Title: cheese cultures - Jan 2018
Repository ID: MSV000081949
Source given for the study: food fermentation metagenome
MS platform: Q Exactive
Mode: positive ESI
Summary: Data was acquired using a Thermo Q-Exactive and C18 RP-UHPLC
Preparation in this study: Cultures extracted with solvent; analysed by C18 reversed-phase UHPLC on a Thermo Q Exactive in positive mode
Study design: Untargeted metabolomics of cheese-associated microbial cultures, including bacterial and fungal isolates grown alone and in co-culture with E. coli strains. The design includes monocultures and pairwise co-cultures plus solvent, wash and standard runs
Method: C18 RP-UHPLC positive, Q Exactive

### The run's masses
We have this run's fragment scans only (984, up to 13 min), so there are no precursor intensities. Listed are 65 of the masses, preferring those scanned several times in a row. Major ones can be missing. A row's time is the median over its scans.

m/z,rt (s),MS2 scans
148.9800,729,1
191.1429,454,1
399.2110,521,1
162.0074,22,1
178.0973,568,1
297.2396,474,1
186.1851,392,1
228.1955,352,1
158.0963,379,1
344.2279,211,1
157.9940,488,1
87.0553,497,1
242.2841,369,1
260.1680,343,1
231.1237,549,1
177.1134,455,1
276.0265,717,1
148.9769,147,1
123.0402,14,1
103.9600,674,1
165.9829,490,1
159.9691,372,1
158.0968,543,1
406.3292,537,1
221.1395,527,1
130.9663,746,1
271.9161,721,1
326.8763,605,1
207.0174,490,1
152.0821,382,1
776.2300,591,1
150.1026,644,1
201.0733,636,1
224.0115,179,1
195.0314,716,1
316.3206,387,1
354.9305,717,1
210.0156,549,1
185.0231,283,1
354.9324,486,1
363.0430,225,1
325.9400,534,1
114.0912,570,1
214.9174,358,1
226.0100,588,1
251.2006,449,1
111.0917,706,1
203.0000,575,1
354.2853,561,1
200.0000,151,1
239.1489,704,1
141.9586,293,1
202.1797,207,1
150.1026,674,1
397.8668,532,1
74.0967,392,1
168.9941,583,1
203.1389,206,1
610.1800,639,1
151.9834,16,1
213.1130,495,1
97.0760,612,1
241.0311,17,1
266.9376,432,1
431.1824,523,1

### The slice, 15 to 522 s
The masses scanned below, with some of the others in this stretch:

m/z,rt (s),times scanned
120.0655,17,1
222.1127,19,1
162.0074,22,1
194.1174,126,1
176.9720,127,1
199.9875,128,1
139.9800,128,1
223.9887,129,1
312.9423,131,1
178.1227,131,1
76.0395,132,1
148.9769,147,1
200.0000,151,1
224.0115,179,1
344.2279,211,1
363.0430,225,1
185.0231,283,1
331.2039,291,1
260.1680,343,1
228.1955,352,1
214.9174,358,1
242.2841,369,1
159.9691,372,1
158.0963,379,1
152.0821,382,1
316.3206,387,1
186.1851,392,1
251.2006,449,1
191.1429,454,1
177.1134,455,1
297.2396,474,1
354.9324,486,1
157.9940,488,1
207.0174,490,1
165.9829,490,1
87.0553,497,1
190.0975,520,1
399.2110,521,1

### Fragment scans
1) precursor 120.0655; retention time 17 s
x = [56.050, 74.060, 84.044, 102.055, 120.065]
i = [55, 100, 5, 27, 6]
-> Ion C4H10NO3+, likely [M+H]+ of C4H9NO3; structure open.
Possible structures for C4H9NO3 [M+H]+ (probability): 16% threonine, CC(O)C(N)C(=O)O; 84% not listed
Fragment ions: 56.050: C3H6N+ loss of CH2O2 + H2O; 74.060: C3H8NO+ loss of CH2O2; 84.044: C4H6NO+ loss of 2 H2O; 102.055: C4H8NO2+ loss of H2O; 120.065: C4H10NO3+ precursor

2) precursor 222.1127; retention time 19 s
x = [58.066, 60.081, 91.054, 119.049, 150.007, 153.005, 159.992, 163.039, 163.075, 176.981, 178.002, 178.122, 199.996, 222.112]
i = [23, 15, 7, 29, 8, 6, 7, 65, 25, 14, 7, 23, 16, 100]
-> Ion formula C12H16NO3+; adduct and structure open.
Fragment ions: 58.066: C3H8N+; 60.081: C3H10N+; 91.054: C7H7+; 119.049: C8H7O+; 163.039: C9H7O3+ loss of C3H9N; 163.075: C10H11O2+ loss of C2H5NO; 178.122: C11H16NO+ loss of CO2; 222.112: C12H16NO3+ precursor

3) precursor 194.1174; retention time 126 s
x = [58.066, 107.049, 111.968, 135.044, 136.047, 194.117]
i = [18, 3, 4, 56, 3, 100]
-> Ion C11H16NO2+, likely [M]+ of C11H16NO2; structure open.
Possible structures for C11H16NO2 [M]+ (probability): 57% (4-carboxyphenyl)methyl-trimethylazanium, C[N+](C)(C)Cc1ccc(C(=O)O)cc1; 6% (3-carboxyphenyl)methyl-trimethylazanium, C[N+](C)(C)Cc1cccc(C(=O)O)c1; 37% not listed
Fragment ions: 58.066: C3H8N+; 107.049: C7H7O+ loss of C4H9NO; 135.044: C8H7O2+ loss of C3H9N; 194.117: C11H16NO2+ precursor

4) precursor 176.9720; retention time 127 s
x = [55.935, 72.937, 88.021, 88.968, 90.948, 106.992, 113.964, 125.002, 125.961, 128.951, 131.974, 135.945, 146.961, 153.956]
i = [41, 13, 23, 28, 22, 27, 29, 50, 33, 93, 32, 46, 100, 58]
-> Likely inorganic or metal-containing ion.

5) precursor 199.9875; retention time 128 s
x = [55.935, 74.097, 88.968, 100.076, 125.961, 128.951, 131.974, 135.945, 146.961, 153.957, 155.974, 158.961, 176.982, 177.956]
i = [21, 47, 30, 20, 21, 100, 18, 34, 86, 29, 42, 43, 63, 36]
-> Likely inorganic or metal-containing ion.

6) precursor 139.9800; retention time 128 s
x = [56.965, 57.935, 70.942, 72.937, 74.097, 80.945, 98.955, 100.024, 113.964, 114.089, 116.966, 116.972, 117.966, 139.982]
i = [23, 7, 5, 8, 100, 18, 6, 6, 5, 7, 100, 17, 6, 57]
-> Likely inorganic or metal-containing ion.

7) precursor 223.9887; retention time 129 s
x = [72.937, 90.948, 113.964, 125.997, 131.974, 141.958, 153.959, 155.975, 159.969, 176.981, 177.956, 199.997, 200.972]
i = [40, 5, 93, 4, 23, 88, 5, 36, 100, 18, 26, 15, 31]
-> Likely inorganic or metal-containing ion.

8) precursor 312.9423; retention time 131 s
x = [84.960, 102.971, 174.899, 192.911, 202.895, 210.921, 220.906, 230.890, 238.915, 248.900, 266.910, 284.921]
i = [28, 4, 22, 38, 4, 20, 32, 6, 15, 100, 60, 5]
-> Likely inorganic or metal-containing ion.

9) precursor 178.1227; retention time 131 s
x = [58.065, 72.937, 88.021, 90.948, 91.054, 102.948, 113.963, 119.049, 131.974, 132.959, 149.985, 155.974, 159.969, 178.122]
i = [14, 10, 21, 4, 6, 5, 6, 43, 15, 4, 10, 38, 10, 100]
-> Ion formula C11H16NO+; adduct and structure open.

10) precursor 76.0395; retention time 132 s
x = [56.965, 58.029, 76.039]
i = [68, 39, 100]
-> Ion formula C2H6NO2+; adduct and structure open. A better scan would help confirm this.

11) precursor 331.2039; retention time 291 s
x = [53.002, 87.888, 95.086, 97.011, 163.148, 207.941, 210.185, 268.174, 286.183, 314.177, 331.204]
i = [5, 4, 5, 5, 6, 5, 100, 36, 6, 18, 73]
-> Ion formula C16H31N2O3S+; adduct and structure open. Class: Carboxylic acids and derivatives.
Fragment ions: 53.002: C3HO+; 95.086: C7H11+; 97.011: C5H5S+; 163.148: C12H19+; 210.185: C13H24NO+; 268.174: C15H26NOS+ loss of CH5NO2; 286.183: C15H28NO2S+ loss of CH3NO; 314.177: C16H28NO3S+ loss of NH3; 331.204: C16H31N2O3S+ precursor

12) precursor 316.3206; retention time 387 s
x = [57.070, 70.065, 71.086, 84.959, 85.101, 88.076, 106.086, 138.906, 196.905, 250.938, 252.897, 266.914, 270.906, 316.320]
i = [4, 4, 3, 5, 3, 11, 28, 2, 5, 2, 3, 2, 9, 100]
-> Ion formula C19H42NO2+; adduct and structure open.
Fragment ions: 57.070: C4H9+; 71.086: C5H11+; 85.101: C6H13+; 316.320: C19H42NO2+ precursor

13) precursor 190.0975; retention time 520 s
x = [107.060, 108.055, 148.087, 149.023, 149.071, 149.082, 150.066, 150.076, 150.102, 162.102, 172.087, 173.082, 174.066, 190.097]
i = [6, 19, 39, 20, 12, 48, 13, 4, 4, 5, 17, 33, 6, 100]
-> Ion formula C10H12N3O+; adduct and structure open.
Fragment ions: 107.060: C6H7N2+ loss of C4H5NO; 108.055: C5H6N3+ loss of C5H6O; 148.087: C8H10N3+ loss of C2H2O; 149.071: C8H9N2O+ loss of C2H3N; 150.066: C7H8N3O+ loss of C3H4; 162.102: C9H12N3+ loss of CO; 172.087: C10H10N3+ loss of H2O; 174.066: C9H8N3O+ loss of CH4; 190.097: C10H12N3O+ precursor

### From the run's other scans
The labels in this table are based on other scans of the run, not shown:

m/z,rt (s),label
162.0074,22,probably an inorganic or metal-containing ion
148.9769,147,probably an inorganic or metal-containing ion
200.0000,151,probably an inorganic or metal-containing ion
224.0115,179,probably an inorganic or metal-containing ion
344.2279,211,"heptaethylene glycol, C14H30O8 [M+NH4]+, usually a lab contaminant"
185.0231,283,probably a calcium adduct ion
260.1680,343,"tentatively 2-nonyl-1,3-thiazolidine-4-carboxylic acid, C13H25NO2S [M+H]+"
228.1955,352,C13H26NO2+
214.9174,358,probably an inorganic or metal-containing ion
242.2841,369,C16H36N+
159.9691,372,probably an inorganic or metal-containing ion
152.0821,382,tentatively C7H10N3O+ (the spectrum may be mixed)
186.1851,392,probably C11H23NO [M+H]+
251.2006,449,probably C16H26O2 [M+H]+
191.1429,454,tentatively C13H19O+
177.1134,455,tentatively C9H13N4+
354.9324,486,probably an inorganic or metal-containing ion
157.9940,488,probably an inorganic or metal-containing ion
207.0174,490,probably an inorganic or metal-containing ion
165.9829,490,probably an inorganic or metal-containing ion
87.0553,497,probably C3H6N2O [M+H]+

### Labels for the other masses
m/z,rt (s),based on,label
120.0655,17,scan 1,probably C4H9NO3 [M+H]+
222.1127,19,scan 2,C12H16NO3+
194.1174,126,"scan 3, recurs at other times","probably C11H16NO2 [M]+ (perhaps background, or a peak's tail)"
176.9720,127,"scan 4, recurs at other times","probably an inorganic or metal-containing ion (perhaps background, or a peak's tail)"
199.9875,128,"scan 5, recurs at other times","probably an inorganic or metal-containing ion (perhaps background, or a peak's tail)"
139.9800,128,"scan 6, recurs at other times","probably an inorganic or metal-containing ion (perhaps background, or a peak's tail)"
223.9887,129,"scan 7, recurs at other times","probably an inorganic or metal-containing ion (perhaps background, or a peak's tail)"
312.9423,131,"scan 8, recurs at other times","probably an inorganic or metal-containing ion (perhaps background, or a peak's tail)"
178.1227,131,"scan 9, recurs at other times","probably C11H16NO+ (perhaps background, or a peak's tail)"
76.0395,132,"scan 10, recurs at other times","probably C2H6NO2+ (perhaps background, or a peak's tail)"
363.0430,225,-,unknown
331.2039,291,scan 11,C16H31N2O3S+
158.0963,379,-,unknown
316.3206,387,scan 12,C19H42NO2+
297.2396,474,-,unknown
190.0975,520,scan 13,C10H12N3O+
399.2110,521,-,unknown